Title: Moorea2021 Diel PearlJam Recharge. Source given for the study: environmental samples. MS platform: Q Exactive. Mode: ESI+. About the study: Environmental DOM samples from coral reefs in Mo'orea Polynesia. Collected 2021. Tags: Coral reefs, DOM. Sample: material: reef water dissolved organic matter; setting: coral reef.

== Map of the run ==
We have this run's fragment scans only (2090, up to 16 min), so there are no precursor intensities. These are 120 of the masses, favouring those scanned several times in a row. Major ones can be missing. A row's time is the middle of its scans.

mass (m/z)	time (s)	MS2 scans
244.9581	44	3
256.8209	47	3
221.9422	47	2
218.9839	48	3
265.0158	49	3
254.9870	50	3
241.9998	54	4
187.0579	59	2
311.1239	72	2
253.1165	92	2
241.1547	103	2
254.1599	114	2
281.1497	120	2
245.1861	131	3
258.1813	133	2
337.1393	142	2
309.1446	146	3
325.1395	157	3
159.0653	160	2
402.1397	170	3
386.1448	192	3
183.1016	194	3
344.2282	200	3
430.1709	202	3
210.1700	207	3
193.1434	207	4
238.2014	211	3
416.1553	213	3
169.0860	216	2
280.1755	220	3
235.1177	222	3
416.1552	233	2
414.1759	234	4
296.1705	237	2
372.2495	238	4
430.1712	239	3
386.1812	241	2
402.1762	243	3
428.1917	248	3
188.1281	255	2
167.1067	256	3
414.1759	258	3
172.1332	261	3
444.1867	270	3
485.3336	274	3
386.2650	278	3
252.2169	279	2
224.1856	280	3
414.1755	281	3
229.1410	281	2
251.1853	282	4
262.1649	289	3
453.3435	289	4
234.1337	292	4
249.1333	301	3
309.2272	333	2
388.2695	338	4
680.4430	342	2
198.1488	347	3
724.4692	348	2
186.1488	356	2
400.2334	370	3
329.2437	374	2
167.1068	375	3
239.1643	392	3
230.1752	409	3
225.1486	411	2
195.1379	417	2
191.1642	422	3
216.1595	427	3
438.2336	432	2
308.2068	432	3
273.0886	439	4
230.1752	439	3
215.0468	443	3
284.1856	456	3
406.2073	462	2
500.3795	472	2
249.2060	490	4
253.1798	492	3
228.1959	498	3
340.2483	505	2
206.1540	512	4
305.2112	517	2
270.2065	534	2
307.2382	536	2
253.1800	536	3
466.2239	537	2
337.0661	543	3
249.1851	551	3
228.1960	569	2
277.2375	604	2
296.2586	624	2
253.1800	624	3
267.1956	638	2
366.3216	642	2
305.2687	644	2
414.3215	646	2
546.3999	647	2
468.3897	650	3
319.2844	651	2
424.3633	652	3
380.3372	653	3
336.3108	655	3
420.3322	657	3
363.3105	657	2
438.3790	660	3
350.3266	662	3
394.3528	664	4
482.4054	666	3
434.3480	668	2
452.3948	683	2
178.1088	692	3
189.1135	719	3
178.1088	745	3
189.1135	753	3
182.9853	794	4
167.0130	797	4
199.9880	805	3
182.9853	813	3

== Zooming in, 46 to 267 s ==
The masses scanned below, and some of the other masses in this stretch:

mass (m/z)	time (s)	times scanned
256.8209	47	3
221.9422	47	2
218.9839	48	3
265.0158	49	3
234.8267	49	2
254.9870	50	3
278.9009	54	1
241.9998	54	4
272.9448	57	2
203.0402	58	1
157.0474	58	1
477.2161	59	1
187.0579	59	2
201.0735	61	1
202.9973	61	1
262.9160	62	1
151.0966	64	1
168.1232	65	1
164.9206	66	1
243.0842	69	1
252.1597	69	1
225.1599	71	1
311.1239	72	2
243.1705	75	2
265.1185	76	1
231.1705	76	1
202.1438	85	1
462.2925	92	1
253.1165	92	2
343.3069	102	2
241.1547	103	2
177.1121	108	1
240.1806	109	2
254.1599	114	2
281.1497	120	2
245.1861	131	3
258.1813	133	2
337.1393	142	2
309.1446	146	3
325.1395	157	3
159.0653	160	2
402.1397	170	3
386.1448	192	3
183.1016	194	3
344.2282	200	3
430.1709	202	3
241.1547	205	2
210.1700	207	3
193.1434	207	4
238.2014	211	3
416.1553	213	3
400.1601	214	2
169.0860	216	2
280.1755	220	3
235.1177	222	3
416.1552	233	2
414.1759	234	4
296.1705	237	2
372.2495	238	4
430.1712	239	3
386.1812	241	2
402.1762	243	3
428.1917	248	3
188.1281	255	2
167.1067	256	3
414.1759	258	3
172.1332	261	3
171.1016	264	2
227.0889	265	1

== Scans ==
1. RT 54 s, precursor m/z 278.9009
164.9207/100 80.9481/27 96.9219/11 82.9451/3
Likely inorganic or metal-containing ion. (p = 0.80)

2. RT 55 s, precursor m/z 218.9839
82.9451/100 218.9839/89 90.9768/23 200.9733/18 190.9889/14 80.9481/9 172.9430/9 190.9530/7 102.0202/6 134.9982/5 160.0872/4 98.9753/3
Likely inorganic or metal-containing ion. (p = 0.80)

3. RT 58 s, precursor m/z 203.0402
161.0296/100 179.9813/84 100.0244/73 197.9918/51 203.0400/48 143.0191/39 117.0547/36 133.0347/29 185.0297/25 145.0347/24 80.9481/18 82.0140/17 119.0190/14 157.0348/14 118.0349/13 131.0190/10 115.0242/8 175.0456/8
Mass differences fit H2O to 185.0297, C2H2O to 161.0296, CH2O2 to 157.0348, C2H4O2 to 143.0191.

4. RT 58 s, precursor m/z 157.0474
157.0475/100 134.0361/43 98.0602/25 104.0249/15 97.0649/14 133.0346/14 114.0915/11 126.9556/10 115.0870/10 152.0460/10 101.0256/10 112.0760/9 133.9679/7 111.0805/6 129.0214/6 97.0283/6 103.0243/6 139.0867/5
Unassigned.

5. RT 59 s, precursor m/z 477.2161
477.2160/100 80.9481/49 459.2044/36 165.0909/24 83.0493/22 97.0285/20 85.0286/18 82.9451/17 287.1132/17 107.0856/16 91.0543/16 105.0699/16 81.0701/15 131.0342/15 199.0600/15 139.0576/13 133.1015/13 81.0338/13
Low-mass fragments fit 133.1015 C10H13+, 131.0342 C5H7O4+, 107.0856 C8H11+, 105.0699 C8H9+, 97.0285 C5H5O2+, 91.0543 C7H7+, 85.0286 C4H5O2+, 83.0493 C5H7O+, 81.0701 C6H9+, 81.0338 C5H5O+. Possible markers: 91.0543 (benzyl or tropylium).

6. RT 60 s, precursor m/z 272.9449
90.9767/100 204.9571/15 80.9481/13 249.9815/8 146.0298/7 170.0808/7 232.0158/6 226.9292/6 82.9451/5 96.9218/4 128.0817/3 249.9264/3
Likely inorganic or metal-containing ion. (p = 0.80)

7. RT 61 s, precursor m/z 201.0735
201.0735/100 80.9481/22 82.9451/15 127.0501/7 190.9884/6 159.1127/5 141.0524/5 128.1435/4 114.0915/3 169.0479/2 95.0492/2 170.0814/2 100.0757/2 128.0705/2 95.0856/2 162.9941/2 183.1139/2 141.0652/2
Ion formula probably C7H14NaO5+. This scan alone may not settle the call.

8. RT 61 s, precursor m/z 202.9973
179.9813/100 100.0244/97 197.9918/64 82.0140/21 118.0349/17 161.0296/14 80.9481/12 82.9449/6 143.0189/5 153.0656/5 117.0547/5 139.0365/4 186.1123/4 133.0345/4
Likely magnesium adduct ion: MgC4H7N2O4S+. (p = 0.50)

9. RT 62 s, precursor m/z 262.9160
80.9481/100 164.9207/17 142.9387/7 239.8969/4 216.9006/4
Likely inorganic or metal-containing ion. (p = 0.80)

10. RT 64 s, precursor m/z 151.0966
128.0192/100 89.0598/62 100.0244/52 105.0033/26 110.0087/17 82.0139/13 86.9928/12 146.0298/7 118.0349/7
Ion formula C6H15O4+; adduct and structure open. Some main peaks are unassigned, so the spectrum may be mixed.

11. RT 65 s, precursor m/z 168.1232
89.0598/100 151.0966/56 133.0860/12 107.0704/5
Likely Triethylene glycol, OCCOCCOCCO (C6H14O4, [M+NH4]+). (p = 0.80).
Annotated peaks:
  151.0966 C6H15O4+ (loss of NH3)
  133.0860 C6H13O3+ (loss of H2O + NH3)
  107.0704 C4H11O3+ (*OCCOCCO)
  89.0598 C4H9O2+ (*CCOCCO)
Possible structures for C6H14O4 [M+NH4]+ (probability):
  80% Triethylene glycol, OCCOCCOCCO
  20% not listed

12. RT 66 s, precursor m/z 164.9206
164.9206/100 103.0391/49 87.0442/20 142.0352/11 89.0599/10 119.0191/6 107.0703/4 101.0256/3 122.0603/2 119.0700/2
Unknown.

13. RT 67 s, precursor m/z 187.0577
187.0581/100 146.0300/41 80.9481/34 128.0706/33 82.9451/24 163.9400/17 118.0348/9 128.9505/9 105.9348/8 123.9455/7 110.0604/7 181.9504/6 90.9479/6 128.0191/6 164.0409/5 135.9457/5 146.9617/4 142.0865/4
Ion formula probably C6H12NaO5+. This scan alone may not settle the call. Some main peaks are unassigned, so the spectrum may be mixed.

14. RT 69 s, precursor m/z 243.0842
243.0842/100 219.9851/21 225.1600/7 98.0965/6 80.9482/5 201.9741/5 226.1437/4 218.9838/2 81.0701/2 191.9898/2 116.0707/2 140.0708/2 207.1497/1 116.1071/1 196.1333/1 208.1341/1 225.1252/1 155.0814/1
Low-mass fragments fit 140.0708 C7H10NO2+, 81.0701 C6H9+.

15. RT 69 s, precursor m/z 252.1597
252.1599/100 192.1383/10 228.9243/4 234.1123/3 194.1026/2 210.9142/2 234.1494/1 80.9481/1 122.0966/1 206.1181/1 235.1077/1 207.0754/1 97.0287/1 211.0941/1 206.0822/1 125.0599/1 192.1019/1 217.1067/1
Ion formula probably C14H22NO3+. (p = 0.64).
Annotated peaks:
  252.1599 C14H22NO3+ precursor
  234.1494 C14H20NO2+ (loss of H2O)
  206.1181 C12H16NO2+ (loss of C2H6O)
  192.1383 C12H18NO+ (loss of C2H4O2)
  192.1019 C11H14NO2+ (loss of C3H8O)
  125.0599 C7H9O2+
  122.0966 C8H12N+
  97.0287 C5H5O2+

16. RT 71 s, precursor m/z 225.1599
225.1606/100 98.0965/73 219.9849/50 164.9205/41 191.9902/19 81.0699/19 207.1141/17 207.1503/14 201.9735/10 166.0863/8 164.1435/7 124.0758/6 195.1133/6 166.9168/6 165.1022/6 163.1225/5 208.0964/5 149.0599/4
Ion formula probably C12H21N2O2+.

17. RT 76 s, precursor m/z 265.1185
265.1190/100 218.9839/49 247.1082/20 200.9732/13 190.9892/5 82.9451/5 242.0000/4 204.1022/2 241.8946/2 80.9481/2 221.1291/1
Ion formula C13H17N2O4+; adduct and structure open. This scan alone may not settle the call.

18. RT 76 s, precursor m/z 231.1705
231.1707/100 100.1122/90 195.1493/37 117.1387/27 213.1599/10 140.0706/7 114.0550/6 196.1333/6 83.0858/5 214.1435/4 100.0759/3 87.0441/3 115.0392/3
Likely 5-(6-aminohexylamino)-5-oxopentanoic acid, NCCCCCCNC(=O)CCCC(=O)O (C11H22N2O3, [M+H]+). (p = 0.71).
Annotated peaks:
  231.1707 C11H23N2O3+ precursor
  214.1435 C11H20NO3+ (loss of NH3)
  213.1599 C11H21N2O2+ (loss of H2O)
  196.1333 C11H18NO2+ (loss of H2O + NH3)
  195.1493 C11H19N2O+ (loss of 2 H2O)
  117.1387 C6H17N2+ (*NCCCCCCN)
  114.0550 C5H8NO2+
  100.1122 C6H14N+ (*CCCCCCN)
  83.0858 C6H11+
Possible structures for C11H22N2O3 [M+H]+ (probability):
  71% 5-(6-aminohexylamino)-5-oxopentanoic acid, NCCCCCCNC(=O)CCCC(=O)O
  29% not listed

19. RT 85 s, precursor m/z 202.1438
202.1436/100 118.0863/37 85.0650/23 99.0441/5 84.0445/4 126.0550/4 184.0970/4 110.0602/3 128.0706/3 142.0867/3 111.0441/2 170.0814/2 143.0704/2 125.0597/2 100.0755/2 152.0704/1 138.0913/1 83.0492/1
Ion C10H20NO3+, likely [M+H]+ of C10H19NO3; structure open. (p = 0.75).
Annotated peaks:
  202.1436 C10H20NO3+ precursor
  143.0704 C7H11O3+ (loss of C3H9N)
  142.0867 C7H12NO2+ (loss of C3H8O)
  128.0706 C6H10NO2+ (loss of C4H10O)
  125.0597 C7H9O2+
  118.0863 C5H12NO2+ (loss of C5H8O)
  111.0441 C6H7O2+
  110.0602 C6H8NO+
  100.0755 C5H10NO+
  99.0441 C5H7O2+
  85.0650 C5H9O+
  84.0445 C4H6NO+

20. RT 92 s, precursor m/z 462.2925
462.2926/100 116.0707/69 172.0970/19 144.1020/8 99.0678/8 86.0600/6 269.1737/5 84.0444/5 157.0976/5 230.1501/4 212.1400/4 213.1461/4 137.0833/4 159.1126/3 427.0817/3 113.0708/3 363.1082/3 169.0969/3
Tentative formulas, best first: C20H40N5O7+, score 0.50. If right, neutral C20H39N5O7, [M+H]+. Assuming C20H40N5O7+: fragments: 230.1501 C10H20N3O3+, 212.1400 C10H18N3O2+, 172.0970 C8H14NO3+, 169.0969 C8H13N2O2+, 159.1126 C7H15N2O2+, 157.0976 C7H13N2O2+, 144.1020 C7H14NO2+, 116.0707 C5H10NO2+, 113.0708 C5H9N2O+, 86.0600 C4H8NO+, 84.0444 C4H6NO+.

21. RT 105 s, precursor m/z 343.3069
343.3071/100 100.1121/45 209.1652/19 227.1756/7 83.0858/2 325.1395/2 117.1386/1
Tentative formulas, best first: C18H39N4O2+, score 0.60. If right, neutral C18H38N4O2, [M+H]+. Assuming C18H39N4O2+: assigned product ions: 227.1756 C12H23N2O2+, 100.1121 C6H14N+, 83.0858 C6H11+.

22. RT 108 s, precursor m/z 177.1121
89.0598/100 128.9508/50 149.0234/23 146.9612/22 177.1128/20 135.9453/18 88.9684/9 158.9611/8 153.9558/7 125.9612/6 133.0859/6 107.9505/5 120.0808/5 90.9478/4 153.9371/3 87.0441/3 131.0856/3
Ion formula C8H17O4+; adduct and structure open.

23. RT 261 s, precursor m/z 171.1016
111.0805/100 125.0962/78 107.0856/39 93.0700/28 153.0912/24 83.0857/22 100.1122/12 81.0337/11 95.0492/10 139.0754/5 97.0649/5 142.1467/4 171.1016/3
Ion C9H15O3+, likely [M+H]+ of C9H14O3; structure open. (p = 0.89).
Annotated peaks:
  171.1016 C9H15O3+ precursor
  153.0912 C9H13O2+ (loss of H2O)
  139.0754 C8H11O2+ (loss of CH4O)
  125.0962 C8H13O+ (loss of CH2O2)
  111.0805 C7H11O+ (loss of C2H4O2)
  107.0856 C8H11+ (loss of CH2O2 + H2O)
  97.0649 C6H9O+ (loss of C3H6O2)
  95.0492 C6H7O+ (loss of C3H8O2)
  93.0700 C7H9+ (loss of C2H6O3)
  83.0857 C6H11+ (loss of C3H4O3)
  81.0337 C5H5O+ (loss of C4H10O2)

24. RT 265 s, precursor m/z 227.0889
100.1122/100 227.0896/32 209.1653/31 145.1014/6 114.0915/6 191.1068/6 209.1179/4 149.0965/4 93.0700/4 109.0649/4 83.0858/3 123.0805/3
Ion formula C9H16NaO5+; adduct and structure open. This ion alone may not settle the call. Some main peaks are unassigned, so the spectrum may be mixed.

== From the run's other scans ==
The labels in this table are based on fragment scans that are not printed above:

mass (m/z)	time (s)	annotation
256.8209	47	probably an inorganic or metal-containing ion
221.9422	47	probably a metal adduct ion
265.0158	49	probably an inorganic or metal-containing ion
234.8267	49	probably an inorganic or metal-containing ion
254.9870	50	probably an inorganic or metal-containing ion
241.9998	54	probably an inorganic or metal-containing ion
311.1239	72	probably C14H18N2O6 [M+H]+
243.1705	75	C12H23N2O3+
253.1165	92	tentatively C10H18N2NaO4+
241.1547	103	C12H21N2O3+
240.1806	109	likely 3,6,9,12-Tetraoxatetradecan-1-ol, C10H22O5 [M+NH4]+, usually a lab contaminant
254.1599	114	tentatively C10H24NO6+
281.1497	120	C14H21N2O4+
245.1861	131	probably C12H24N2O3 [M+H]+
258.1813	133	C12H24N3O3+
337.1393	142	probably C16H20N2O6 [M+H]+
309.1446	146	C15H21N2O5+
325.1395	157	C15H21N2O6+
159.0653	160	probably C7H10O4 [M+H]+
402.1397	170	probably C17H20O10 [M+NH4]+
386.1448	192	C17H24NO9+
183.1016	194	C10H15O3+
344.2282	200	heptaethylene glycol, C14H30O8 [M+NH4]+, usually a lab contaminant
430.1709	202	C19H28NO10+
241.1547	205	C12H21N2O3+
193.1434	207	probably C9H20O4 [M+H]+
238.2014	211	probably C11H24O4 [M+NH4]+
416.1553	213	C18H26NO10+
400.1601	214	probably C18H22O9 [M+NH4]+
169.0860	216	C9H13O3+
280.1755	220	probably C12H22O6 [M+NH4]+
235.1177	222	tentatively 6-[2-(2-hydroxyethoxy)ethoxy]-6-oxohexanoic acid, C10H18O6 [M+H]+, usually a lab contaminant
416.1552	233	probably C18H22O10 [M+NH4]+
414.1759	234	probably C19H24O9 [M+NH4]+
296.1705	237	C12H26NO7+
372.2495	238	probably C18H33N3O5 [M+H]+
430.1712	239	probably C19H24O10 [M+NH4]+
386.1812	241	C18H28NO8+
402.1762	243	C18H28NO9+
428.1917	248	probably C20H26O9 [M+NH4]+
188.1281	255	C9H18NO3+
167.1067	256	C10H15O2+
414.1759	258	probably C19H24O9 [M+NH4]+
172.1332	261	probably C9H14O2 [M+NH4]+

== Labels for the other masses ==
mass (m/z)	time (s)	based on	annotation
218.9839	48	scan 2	probably an inorganic or metal-containing ion
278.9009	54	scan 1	probably an inorganic or metal-containing ion
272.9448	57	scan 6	probably an inorganic or metal-containing ion
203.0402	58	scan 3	unassigned
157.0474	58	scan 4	unassigned
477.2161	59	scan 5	unassigned
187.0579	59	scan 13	tentatively C6H12NaO5+ (the spectrum may be mixed)
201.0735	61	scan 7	tentatively C7H14NaO5+
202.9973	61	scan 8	probably a magnesium adduct ion
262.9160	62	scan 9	probably an inorganic or metal-containing ion
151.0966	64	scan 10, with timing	probably [M+H]+ of the molecule that gives 168.1232 (likely Triethylene glycol), usually a lab contaminant
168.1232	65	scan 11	likely Triethylene glycol, C6H14O4 [M+NH4]+, usually a lab contaminant
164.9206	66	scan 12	unassigned
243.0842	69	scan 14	unassigned
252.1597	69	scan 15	tentatively C14H22NO3+
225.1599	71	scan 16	tentatively C12H21N2O2+
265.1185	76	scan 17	probably C13H17N2O4+
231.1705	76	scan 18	likely 5-(6-aminohexylamino)-5-oxopentanoic acid, C11H22N2O3 [M+H]+
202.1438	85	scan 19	probably C10H19NO3 [M+H]+
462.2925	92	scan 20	unassigned
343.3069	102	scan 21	unassigned
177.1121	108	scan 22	probably C8H17O4+
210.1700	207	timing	probably [M+NH4]+ of the molecule that gives 193.1434 (C9H20O4)
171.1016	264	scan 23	probably C9H14O3 [M+H]+
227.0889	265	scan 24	probably C9H16NaO5+ (the spectrum may be mixed)

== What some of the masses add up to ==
- At 65 s, 2 masses probably come from one molecule, likely Triethylene glycol (C6H14O4), usually a lab contaminant: 168.1232 [M+NH4]+ and 151.0966 [M+H]+.
- At 207 s, 2 masses probably come from one molecule, C9H20O4: 193.1434 [M+H]+ and 210.1700 [M+NH4]+.